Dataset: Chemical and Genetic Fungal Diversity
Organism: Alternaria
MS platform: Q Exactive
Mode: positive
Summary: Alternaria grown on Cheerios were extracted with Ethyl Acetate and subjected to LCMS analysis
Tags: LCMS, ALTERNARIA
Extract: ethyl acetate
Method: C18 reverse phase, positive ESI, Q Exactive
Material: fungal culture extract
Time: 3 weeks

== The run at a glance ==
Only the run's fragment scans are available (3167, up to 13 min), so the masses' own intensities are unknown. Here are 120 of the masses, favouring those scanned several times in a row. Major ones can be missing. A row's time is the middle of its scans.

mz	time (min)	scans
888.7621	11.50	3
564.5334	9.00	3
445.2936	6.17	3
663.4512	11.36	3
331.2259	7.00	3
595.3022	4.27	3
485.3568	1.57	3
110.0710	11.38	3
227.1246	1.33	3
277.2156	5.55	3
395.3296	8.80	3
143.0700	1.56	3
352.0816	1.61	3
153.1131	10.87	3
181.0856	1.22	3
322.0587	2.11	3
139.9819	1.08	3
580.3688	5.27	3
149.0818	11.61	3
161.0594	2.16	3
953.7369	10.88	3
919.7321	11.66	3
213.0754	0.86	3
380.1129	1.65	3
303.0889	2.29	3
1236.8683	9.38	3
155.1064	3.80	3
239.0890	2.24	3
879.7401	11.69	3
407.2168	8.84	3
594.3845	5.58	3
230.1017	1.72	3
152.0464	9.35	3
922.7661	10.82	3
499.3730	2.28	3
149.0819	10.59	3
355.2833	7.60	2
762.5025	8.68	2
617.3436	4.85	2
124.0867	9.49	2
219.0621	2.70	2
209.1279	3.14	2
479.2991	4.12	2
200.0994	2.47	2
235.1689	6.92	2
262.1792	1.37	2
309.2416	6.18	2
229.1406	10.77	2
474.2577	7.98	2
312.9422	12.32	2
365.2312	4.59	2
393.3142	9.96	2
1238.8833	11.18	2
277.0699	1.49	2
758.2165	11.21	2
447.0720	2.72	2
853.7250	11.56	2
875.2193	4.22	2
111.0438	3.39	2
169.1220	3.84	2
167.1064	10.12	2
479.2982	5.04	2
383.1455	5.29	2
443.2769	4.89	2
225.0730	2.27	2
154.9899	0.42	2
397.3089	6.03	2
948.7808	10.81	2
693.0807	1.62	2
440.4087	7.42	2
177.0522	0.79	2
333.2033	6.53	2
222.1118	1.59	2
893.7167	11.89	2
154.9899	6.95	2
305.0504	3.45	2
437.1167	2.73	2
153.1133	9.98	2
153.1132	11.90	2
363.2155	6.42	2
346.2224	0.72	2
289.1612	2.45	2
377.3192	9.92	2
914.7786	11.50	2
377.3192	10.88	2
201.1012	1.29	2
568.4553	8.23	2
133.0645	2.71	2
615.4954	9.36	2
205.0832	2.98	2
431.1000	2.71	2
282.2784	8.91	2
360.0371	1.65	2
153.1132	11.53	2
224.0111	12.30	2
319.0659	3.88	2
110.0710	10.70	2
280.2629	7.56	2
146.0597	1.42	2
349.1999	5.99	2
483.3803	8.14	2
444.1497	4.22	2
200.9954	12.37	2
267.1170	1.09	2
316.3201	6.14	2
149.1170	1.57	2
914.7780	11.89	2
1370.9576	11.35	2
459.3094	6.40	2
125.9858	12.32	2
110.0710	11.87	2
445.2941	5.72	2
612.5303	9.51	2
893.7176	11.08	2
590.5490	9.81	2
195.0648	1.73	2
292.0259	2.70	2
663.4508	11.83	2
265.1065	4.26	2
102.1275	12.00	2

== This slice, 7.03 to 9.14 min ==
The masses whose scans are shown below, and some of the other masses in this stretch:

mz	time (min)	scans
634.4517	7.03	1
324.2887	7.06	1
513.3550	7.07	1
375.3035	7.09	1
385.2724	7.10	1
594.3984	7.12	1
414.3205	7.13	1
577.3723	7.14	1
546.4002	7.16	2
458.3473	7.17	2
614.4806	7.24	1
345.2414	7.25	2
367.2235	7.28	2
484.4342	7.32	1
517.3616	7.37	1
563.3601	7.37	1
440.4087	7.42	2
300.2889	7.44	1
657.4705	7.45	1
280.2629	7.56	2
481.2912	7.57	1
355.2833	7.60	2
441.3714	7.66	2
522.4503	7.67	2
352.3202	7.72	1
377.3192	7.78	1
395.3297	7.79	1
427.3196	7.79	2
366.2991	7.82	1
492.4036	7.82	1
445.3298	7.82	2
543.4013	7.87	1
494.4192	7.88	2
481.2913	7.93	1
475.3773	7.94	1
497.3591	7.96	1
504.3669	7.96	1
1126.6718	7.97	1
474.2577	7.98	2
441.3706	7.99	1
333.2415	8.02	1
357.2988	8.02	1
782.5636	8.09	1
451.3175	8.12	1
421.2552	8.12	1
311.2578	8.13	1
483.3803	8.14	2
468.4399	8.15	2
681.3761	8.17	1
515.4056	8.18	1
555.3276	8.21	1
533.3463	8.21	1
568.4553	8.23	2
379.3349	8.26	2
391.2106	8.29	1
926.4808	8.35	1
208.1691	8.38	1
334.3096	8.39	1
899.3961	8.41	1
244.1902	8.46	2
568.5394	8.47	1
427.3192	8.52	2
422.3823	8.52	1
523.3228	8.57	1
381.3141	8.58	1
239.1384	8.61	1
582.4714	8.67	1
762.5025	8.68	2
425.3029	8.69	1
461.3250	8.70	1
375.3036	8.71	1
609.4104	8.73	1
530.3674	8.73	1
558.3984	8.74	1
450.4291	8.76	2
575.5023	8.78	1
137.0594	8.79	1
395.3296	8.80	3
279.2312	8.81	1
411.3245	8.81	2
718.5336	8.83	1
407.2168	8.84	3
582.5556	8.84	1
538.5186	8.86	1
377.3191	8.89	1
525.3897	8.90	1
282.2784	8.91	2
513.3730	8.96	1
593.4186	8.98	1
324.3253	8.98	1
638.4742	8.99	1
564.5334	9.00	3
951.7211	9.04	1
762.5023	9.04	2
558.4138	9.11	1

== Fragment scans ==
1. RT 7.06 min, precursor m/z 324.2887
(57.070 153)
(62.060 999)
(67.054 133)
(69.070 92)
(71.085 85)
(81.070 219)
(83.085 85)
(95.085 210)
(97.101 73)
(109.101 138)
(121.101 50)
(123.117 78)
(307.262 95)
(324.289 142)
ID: A weak lead: NAE 18:2, C20H37NO2, [M+H]+.
Assigned peaks:
  57.070 C4H9+
  62.060 C2H8NO+
  67.054 C5H7+
  69.070 C5H9+
  71.085 C5H11+
  81.070 C6H9+
  83.085 C6H11+
  95.085 C7H11+
  97.101 C7H13+
  109.101 C8H13+
  121.101 C9H13+
  123.117 C9H15+
  307.262 C20H35O2+ loss of NH3
  324.289 precursor

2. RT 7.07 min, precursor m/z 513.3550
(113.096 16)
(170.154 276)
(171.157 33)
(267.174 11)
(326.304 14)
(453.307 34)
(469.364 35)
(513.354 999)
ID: Low-mass fragments fit 170.154 C10H20NO+, 113.096 C7H13O+.

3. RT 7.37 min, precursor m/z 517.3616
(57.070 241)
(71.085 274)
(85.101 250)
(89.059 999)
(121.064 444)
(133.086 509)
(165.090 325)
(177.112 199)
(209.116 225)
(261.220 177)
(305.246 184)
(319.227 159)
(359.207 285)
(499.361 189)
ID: Low-mass fragments fit 133.086 C6H13O3+, 121.064 C8H9O+, 89.059 C4H9O2+, 85.101 C6H13+, 71.085 C5H11+, 57.070 C4H9+. Possible markers: 133.086 (polyethylene glycol unit), 89.059 (polyethylene glycol unit).

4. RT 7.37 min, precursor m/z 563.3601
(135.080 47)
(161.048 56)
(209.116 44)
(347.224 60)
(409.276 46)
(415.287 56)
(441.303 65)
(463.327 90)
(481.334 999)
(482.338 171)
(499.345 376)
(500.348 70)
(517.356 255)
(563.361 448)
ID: Losses from the precursor: CH2O2 to 517.356, CH2O2 + H2O to 499.345. Ranked ion formulas (unconfirmed): C30H51N4O4S+, score 0.12.

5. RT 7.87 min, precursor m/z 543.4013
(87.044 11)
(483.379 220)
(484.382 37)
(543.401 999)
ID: Ion formula probably C32H56NaO5+.
Assigned peaks:
  87.044 C4H7O2+
  483.379 C30H52NaO3+ loss of C2H4O2
  543.401 precursor

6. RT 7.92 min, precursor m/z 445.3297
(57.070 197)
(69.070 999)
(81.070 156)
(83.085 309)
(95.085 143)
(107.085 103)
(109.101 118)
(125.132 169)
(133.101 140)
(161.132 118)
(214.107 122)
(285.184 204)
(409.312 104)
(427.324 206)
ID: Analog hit: Ergosterol peroxide | CC(C)C(C)C=CC(C)C1CCC2C1(C)CCC1C23C=CC2(CC(O)CCC12C)OO3 | [M+H]+ | delta +15.9949 | +O. Formula C28H44O4, [M+H]+. The formula is firmer than the structure.
Assigned peaks:
  57.070 C4H9+
  69.070 C5H9+
  81.070 C6H9+
  83.085 C6H11+
  95.085 C7H11+
  107.085 C8H11+
  109.101 C8H13+
  133.101 C10H13+
  161.132 C12H17+
  285.184 C19H25O2+

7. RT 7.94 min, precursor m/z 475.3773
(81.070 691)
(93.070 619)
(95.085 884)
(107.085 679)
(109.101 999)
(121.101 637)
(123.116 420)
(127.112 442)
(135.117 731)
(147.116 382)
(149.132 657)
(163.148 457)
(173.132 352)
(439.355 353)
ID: Level 3: related to the [M+H-H2O]+ ion of Panaxatriol, CC1(C)CCCC(C)(C2CCC3(C)C2C(O)CC2C4(C)CCC(O)C(C)(C)C4C(O)CC23C)O1, with +O (+15.9949 Da). Ion formula C30H51O4+. Probably an extra oxygen (hydroxylated or oxidized form); the site is not known. Treat the relationship as a lead only.
Assigned peaks:
  81.070 C6H9+
  93.070 C7H9+
  95.085 C7H11+
  107.085 C8H11+
  109.101 C8H13+
  121.101 C9H13+
  123.116 C9H15+
  127.112 C8H15O+
  135.117 C10H15+
  147.116 C11H15+
  149.132 C11H17+
  173.132 C13H17+
  439.355 C30H47O2+ loss of 2 H2O

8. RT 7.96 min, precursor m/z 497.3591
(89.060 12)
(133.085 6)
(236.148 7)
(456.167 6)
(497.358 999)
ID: The ion is C30H50NaO4+. This ion alone may not settle the call.

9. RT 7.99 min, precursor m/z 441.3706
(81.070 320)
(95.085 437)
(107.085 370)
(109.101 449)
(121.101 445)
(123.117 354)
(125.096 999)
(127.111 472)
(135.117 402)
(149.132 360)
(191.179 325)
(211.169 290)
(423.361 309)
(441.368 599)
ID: Losses from the precursor: H2O to 423.361. Low-mass fragments fit 149.132 C11H17+, 135.117 C10H15+, 127.111 C8H15O+, 125.096 C8H13O+, 123.117 C9H15+, 121.101 C9H13+, 109.101 C8H13+, 107.085 C8H11+, 95.085 C7H11+, 81.070 C6H9+.

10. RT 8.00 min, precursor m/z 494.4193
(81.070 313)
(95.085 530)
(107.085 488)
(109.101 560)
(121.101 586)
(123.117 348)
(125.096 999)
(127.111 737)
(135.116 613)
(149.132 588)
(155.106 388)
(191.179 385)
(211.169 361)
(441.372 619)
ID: The ion is C30H56NO4+. Likely class: Prenol lipids.
Assigned peaks:
  81.070 C6H9+
  95.085 C7H11+
  107.085 C8H11+
  109.101 C8H13+
  121.101 C9H13+
  123.117 C9H15+
  125.096 C8H13O+
  127.111 C8H15O+
  135.116 C10H15+
  149.132 C11H17+
  155.106 C9H15O2+
  191.179 C14H23+
  211.169 C13H23O2+
  441.372 C30H49O2+ loss of 2 H2O + NH3

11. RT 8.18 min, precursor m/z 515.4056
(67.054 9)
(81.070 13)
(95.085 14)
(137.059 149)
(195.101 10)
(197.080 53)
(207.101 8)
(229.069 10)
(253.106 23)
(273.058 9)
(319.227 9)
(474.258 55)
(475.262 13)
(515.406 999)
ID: Low-mass fragments fit 137.059 C8H9O2+, 95.085 C7H11+, 81.070 C6H9+, 67.054 C5H7+.

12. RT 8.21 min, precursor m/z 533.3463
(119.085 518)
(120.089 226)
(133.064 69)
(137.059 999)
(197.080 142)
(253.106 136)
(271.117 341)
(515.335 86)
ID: Ion formula probably C31H49O7+.
Possible structures for C31H48O7 [M+H]+ (probability):
  CCCCCC=CCC=CCCCCCCCC(=O)OCC(O)COC(=O)CCc1ccc(O)c(OC)c1 (in silico) (11%)
  something else (89%)
Assigned peaks:
  119.085 C9H11+
  133.064 C9H9O+
  137.059 C8H9O2+
  197.080 C10H13O4+
  253.106 C13H17O5+
  271.117 C13H19O6+
  515.335 C31H47O6+ loss of H2O

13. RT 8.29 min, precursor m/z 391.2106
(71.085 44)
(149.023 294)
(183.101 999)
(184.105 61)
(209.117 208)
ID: Ion formula probably C22H31O6+.
Assigned peaks:
  71.085 C5H11+
  149.023 C8H5O3+
  183.101 C10H15O3+
  209.117 C12H17O3+

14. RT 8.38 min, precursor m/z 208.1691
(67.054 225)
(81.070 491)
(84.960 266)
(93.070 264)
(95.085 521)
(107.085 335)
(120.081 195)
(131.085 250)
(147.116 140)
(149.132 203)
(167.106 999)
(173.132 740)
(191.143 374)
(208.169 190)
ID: The ion is C13H22NO+.
Assigned peaks:
  67.054 C5H7+
  81.070 C6H9+
  93.070 C7H9+
  95.085 C7H11+
  107.085 C8H11+
  120.081 C8H10N+ loss of C5H12O
  131.085 C10H11+
  147.116 C11H15+ loss of C2H7NO
  149.132 C11H17+ loss of C2H5NO
  173.132 C13H17+ loss of H2O + NH3
  191.143 C13H19O+ loss of NH3
  208.169 precursor

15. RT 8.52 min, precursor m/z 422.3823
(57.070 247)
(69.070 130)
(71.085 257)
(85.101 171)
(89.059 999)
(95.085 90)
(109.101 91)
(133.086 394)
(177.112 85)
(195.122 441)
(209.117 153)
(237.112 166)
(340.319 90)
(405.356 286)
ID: C23H52NO5+; most likely C23H48O5 as [M+NH4]+. No structure assigned. Likely class: Organooxygen compounds.
Possible structures for C23H48O5 [M+NH4]+ (probability):
  2-[2-[2-(2-pentadecoxyethoxy)ethoxy]ethoxy]ethanol, CCCCCCCCCCCCCCCOCCOCCOCCOCCO (53%)
  something else (47%)
Assigned peaks:
  57.070 C4H9+
  69.070 C5H9+
  71.085 C5H11+
  85.101 C6H13+
  95.085 C7H11+
  109.101 C8H13+
  195.122 C8H19O5+
  405.356 C23H49O5+ loss of NH3

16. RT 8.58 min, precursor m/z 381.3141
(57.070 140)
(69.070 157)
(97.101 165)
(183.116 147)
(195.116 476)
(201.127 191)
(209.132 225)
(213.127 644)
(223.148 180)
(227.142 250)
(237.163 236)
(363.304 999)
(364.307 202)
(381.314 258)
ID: The ion is C27H41O+.
Assigned peaks:
  57.070 C4H9+
  69.070 C5H9+
  97.101 C7H13+
  183.116 C14H15+
  195.116 C15H15+
  201.127 C14H17O+
  209.132 C16H17+
  213.127 C15H17O+
  223.148 C17H19+
  227.142 C16H19O+
  237.163 C18H21+
  363.304 C27H39+ loss of H2O
  381.314 precursor

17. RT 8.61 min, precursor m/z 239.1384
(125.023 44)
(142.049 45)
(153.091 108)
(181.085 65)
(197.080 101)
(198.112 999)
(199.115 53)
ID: Ion formula probably C12H19N2O3+.
Assigned peaks:
  125.023 C6H5O3+
  142.049 C6H8NO3+ loss of C6H11N
  153.091 C9H13O2+ loss of C3H6N2O
  181.085 C10H13O3+ loss of C2H6N2
  198.112 C10H16NO3+ loss of C2H3N

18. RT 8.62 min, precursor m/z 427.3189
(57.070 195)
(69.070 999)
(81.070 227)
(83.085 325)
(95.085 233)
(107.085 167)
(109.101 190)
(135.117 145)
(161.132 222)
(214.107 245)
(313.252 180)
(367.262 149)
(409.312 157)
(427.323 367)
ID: The ion is C28H43O3+.
Assigned peaks:
  57.070 C4H9+
  69.070 C5H9+
  81.070 C6H9+
  83.085 C6H11+
  95.085 C7H11+
  107.085 C8H11+
  109.101 C8H13+
  135.117 C10H15+
  161.132 C12H17+
  313.252 C22H33O+
  367.262 C25H35O2+ loss of C3H8O
  427.323 precursor

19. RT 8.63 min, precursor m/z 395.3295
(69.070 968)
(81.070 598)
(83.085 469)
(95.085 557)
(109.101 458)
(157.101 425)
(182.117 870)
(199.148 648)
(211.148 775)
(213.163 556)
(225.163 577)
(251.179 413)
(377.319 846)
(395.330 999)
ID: The ion is C28H43O+. Likely class: Steroids and steroid derivatives.
Assigned peaks:
  69.070 C5H9+
  81.070 C6H9+
  83.085 C6H11+
  95.085 C7H11+
  109.101 C8H13+
  157.101 C12H13+
  199.148 C15H19+
  211.148 C16H19+
  213.163 C16H21+
  225.163 C17H21+
  251.179 C19H23+
  377.319 C28H41+ loss of H2O
  395.330 precursor

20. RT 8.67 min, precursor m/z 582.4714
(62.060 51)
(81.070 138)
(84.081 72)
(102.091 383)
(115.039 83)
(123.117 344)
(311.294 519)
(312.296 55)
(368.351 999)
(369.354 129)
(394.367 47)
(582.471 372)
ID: The ion is C34H64NO6+.
Assigned peaks:
  62.060 C2H8NO+
  81.070 C6H9+
  84.081 C5H10N+
  102.091 C5H12NO+
  115.039 C5H7O3+
  123.117 C9H15+
  311.294 C20H39O2+
  368.351 C23H46NO2+
  394.367 C25H48NO2+
  582.471 precursor

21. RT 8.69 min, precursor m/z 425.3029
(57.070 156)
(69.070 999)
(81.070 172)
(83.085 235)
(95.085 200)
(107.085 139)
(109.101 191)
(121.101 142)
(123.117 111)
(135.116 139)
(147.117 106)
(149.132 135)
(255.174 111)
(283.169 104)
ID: The ion is C28H41O3+.
Assigned peaks:
  57.070 C4H9+
  69.070 C5H9+
  81.070 C6H9+
  83.085 C6H11+
  95.085 C7H11+
  107.085 C8H11+
  109.101 C8H13+
  121.101 C9H13+
  123.117 C9H15+
  135.116 C10H15+
  147.117 C11H15+
  149.132 C11H17+
  255.174 C18H23O+
  283.169 C19H23O2+

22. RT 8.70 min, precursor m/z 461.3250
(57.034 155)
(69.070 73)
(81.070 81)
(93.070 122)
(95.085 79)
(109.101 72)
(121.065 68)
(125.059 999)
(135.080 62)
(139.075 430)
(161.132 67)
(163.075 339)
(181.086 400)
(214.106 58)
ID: Ion formula probably C28H45O5+. This ion alone may not settle the call.
Assigned peaks:
  57.034 C3H5O+
  69.070 C5H9+
  81.070 C6H9+
  93.070 C7H9+
  95.085 C7H11+
  109.101 C8H13+
  121.065 C8H9O+
  125.059 C7H9O2+
  135.080 C9H11O+
  139.075 C8H11O2+
  161.132 C12H17+
  163.075 C10H11O2+
  181.086 C10H13O3+

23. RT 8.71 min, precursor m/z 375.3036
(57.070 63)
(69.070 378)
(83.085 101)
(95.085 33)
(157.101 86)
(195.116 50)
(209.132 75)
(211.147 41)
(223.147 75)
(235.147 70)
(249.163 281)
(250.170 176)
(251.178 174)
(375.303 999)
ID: The ion is C28H39+.
Assigned peaks:
  57.070 C4H9+
  69.070 C5H9+
  83.085 C6H11+
  95.085 C7H11+
  157.101 C12H13+
  195.116 C15H15+
  209.132 C16H17+
  211.147 C16H19+
  223.147 C17H19+
  235.147 C18H19+
  249.163 C19H21+
  250.170 C19H22+•
  251.178 C19H23+
  375.303 precursor

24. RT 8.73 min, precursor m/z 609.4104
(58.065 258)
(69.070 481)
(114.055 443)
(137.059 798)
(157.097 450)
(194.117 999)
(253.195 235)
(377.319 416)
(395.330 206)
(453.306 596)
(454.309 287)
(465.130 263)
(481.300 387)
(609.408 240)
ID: Low-mass fragments fit 137.059 C8H9O2+, 114.055 C5H8NO2+, 69.070 C5H9+, 58.065 C3H8N+.

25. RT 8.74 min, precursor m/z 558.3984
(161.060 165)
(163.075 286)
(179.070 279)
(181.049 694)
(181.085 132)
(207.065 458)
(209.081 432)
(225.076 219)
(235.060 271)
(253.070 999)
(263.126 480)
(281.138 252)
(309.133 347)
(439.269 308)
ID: C30H56NO8+; most likely C30H52O8 as [M+NH4]+. No structure assigned. Likely class: Carboxylic acids and derivatives.
Assigned peaks:
  161.060 C10H9O2+
  163.075 C10H11O2+
  179.070 C10H11O3+
  181.049 C9H9O4+
  181.085 C10H13O3+
  207.065 C11H11O4+
  209.081 C11H13O4+
  225.076 C11H13O5+
  235.060 C12H11O5+
  253.070 C12H13O6+
  263.126 C15H19O4+
  281.138 C15H21O5+

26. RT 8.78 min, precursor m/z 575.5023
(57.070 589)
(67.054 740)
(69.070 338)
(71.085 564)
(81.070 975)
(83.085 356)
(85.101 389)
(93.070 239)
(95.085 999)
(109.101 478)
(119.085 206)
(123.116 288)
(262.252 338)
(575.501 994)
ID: C37H67O4+; most likely C37H68O5 as [M+H-H2O]+. No structure assigned. Likely class: Glycerolipids.
Assigned peaks:
  57.070 C4H9+
  67.054 C5H7+
  69.070 C5H9+
  71.085 C5H11+
  81.070 C6H9+
  83.085 C6H11+
  85.101 C6H13+
  93.070 C7H9+
  95.085 C7H11+
  109.101 C8H13+
  119.085 C9H11+
  123.116 C9H15+
  575.501 precursor

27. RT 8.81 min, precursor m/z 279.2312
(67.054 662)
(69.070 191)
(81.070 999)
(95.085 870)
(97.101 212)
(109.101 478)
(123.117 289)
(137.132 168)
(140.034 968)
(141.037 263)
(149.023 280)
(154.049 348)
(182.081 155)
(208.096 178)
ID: The ion is C18H31O2+.
Assigned peaks:
  67.054 C5H7+
  69.070 C5H9+
  81.070 C6H9+
  95.085 C7H11+
  97.101 C7H13+
  109.101 C8H13+
  123.117 C9H15+
  137.132 C10H17+

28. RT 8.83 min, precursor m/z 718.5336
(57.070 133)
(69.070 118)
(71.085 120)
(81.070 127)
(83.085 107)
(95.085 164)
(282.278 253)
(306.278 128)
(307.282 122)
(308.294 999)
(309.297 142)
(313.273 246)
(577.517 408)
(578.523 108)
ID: [M+H]+ of PE 34:1, C39H76NO8P (rule-based lipid annotation).
Assigned peaks:
  57.070 C4H9+
  69.070 C5H9+
  71.085 C5H11+
  81.070 C6H9+
  83.085 C6H11+
  95.085 C7H11+
  282.278 C18H36NO+
  306.278 C20H36NO+
  308.294 C20H38NO+
  313.273 C19H37O3+
  577.517 C37H69O4+

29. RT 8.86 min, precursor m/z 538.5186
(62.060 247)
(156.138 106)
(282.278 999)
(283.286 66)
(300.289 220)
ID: C34H68NO3+; most likely C34H67NO3 as [M+H]+. No structure assigned.
Possible structures for C34H67NO3 [M+H]+ (probability):
  2-(hexadecanoylamino)ethyl hexadecanoate, CCCCCCCCCCCCCCCC(=O)NCCOC(=O)CCCCCCCCCCCCCCC (15%)
  N-hexadecanoyl-N-(2-hydroxyethyl)hexadecanamide, CCCCCCCCCCCCCCCC(=O)N(CCO)C(=O)CCCCCCCCCCCCCCC (15%)
  2-(2-heptylnonanoylamino)ethyl 2-hexyldecanoate, CCCCCCCCC(CCCCCC)C(=O)OCCNC(=O)C(CCCCCCC)CCCCCCC (4%)
  something else (66%)
Assigned peaks:
  62.060 C2H8NO+
  156.138 C9H18NO+
  282.278 C18H36NO+
  300.289 C18H38NO2+

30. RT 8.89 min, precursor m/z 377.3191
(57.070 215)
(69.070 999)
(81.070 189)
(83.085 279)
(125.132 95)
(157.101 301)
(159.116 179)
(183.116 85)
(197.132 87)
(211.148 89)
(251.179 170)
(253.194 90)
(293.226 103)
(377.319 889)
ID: The ion is C28H41+. Likely class: Steroids and steroid derivatives.
Assigned peaks:
  57.070 C4H9+
  69.070 C5H9+
  81.070 C6H9+
  83.085 C6H11+
  125.132 C9H17+
  157.101 C12H13+
  159.116 C12H15+
  183.116 C14H15+
  197.132 C15H17+
  211.148 C16H19+
  251.179 C19H23+
  253.194 C19H25+
  293.226 C22H29+ loss of C6H12
  377.319 precursor

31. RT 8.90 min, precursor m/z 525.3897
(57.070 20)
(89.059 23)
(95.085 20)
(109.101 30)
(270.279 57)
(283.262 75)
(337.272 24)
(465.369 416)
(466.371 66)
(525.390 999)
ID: Ion formula probably C32H54NaO4+.
Assigned peaks:
  57.070 C4H9+
  95.085 C7H11+
  109.101 C8H13+
  283.262 C18H35O2+
  337.272 C21H37O3+
  465.369 C30H50NaO2+ loss of C2H4O2
  525.390 precursor

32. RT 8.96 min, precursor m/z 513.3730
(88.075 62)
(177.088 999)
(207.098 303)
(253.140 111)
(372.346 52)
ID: Low-mass fragments fit 88.075 C4H10NO+.

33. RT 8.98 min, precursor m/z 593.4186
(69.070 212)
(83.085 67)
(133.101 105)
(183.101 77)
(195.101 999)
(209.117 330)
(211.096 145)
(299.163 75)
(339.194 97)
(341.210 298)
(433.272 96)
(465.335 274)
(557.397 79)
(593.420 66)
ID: Ion formula probably C38H57O5+.
Assigned peaks:
  69.070 C5H9+
  83.085 C6H11+
  133.101 C10H13+
  183.101 C10H15O3+
  195.101 C11H15O3+
  209.117 C12H17O3+
  211.096 C11H15O4+
  299.163 C19H23O3+
  339.194 C22H27O3+
  341.210 C22H29O3+
  433.272 C29H37O3+
  465.335 C31H45O3+
  557.397 C38H53O3+ loss of 2 H2O
  593.420 precursor

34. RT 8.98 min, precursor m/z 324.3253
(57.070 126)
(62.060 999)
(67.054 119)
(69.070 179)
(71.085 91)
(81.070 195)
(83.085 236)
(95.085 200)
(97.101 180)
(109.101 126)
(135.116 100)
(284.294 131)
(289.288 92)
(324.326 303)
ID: The ion is C21H42NO+.
Assigned peaks:
  57.070 C4H9+
  62.060 C2H8NO+
  67.054 C5H7+
  69.070 C5H9+
  71.085 C5H11+
  81.070 C6H9+
  83.085 C6H11+
  95.085 C7H11+
  97.101 C7H13+
  109.101 C8H13+
  135.116 C10H15+
  284.294 C18H38NO+ loss of C3H4
  289.288 C21H37+ loss of H2O + NH3
  324.326 precursor

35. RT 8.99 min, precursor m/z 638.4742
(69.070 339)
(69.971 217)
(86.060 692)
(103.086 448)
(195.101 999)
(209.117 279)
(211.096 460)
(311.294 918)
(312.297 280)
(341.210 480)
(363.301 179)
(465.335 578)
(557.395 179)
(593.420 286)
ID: Ion formula probably C38H65NNaO5+. This ion alone may not settle the call.
Assigned peaks:
  69.070 C5H9+
  86.060 C4H8NO+
  195.101 C11H15O3+
  209.117 C12H17O3+
  211.096 C11H15O4+
  311.294 C20H39O2+
  341.210 C22H29O3+

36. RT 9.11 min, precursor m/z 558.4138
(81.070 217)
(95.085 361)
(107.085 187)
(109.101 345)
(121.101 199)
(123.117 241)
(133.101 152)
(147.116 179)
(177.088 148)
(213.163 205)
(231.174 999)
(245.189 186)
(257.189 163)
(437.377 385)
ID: The ion is C34H56NO5+.
Assigned peaks:
  81.070 C6H9+
  95.085 C7H11+
  107.085 C8H11+
  109.101 C8H13+
  121.101 C9H13+
  123.117 C9H15+
  133.101 C10H13+
  147.116 C11H15+
  213.163 C16H21+
  231.174 C16H23O+
  245.189 C17H25O+
  257.189 C18H25O+
  437.377 C31H49O+

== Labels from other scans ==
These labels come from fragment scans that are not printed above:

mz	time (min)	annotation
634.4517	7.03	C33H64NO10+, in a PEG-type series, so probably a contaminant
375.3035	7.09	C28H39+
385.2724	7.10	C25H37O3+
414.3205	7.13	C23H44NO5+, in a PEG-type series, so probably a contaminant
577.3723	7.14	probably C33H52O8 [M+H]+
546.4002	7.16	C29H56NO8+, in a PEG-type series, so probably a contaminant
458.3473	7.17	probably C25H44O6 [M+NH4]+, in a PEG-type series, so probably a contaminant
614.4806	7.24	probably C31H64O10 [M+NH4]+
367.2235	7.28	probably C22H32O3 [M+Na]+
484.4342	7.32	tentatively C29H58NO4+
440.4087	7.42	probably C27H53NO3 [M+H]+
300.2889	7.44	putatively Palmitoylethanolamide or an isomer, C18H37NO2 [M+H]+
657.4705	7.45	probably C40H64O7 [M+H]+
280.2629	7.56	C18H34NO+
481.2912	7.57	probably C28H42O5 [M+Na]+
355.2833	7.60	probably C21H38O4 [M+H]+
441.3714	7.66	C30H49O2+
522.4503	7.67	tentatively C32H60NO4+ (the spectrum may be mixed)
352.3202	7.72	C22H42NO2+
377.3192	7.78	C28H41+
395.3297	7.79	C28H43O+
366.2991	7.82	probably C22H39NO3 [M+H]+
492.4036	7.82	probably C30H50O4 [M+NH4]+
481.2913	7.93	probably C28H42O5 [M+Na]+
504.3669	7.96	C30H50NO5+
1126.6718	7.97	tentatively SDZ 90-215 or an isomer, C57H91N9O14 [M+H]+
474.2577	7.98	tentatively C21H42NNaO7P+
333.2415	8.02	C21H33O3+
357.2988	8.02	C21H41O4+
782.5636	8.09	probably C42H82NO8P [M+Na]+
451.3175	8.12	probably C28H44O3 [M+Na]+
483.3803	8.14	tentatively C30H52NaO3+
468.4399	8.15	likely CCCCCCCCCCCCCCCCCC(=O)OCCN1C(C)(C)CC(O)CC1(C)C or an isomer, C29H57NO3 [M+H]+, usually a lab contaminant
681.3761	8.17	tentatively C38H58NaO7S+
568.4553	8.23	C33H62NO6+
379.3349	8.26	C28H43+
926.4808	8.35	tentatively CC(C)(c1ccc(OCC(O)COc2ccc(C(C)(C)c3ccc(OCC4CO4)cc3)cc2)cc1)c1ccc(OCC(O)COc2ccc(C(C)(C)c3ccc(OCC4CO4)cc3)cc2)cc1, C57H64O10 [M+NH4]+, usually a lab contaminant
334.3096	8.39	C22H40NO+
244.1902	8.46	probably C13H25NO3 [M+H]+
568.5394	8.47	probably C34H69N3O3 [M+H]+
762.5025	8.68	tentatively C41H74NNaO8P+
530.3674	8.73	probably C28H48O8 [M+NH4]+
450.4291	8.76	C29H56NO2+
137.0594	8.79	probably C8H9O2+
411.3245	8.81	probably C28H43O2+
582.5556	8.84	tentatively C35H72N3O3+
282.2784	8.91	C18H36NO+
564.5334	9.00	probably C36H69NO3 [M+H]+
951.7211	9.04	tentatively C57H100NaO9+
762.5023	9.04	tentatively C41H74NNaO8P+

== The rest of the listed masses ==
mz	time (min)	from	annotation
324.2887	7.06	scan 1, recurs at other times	tentatively NAE 18:2, C20H37NO2 [M+H]+ (perhaps background, or a peak's tail)
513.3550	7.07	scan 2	unknown
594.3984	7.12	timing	probably [M+NH4]+ of the molecule that gives 577.3723 (C33H52O8)
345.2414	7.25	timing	probably [M+H]+ of the molecule that gives 367.2235 (C22H32O3)
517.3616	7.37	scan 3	unknown
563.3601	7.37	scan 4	unknown
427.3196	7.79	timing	probably [M+H-H2O]+ of the molecule that gives 445.3298 (C28H44O4)
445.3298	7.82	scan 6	probably C28H44O4 [M+H]+
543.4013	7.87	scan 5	tentatively C32H56NaO5+
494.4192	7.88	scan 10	C30H56NO4+
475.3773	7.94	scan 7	C30H51O4+
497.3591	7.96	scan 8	probably C30H50NaO4+
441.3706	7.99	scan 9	unknown
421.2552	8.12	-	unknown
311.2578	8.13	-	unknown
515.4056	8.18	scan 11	unknown
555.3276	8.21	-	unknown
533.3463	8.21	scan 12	tentatively C31H49O7+
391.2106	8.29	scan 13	tentatively C22H31O6+
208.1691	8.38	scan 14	C13H22NO+
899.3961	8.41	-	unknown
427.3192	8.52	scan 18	C28H43O3+
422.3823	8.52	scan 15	probably C23H48O5 [M+NH4]+
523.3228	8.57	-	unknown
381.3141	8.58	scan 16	C27H41O+
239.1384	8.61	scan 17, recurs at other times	tentatively C12H19N2O3+ (perhaps background, or a peak's tail)
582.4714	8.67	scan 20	C34H64NO6+
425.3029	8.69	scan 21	C28H41O3+
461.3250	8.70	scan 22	tentatively C28H45O5+
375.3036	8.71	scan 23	C28H39+
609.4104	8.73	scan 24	unknown
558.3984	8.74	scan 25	probably C30H52O8 [M+NH4]+
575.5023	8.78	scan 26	probably C37H68O5 [M+H-H2O]+
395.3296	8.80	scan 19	C28H43O+
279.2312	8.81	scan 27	C18H31O2+
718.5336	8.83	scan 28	PE 34:1, C39H76NO8P [M+H]+
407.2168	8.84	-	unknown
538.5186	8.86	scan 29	probably C34H67NO3 [M+H]+
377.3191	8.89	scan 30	C28H41+
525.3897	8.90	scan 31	tentatively C32H54NaO4+
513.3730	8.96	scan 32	unknown
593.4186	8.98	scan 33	tentatively C38H57O5+
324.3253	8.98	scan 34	C21H42NO+
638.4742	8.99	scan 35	tentatively C38H65NNaO5+
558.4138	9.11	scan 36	C34H56NO5+

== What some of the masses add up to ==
- At 7.14 min, 2 masses probably come from one molecule, C33H52O8: 577.3723 [M+H]+ and 594.3984 [M+NH4]+.
- At 7.28 min, 2 masses probably come from one molecule, C22H32O3: 367.2235 [M+Na]+ and 345.2414 [M+H]+.
- At 7.82 min, 2 masses probably come from one molecule, C28H44O4: 445.3298 [M+H]+ and 427.3196 [M+H-H2O]+.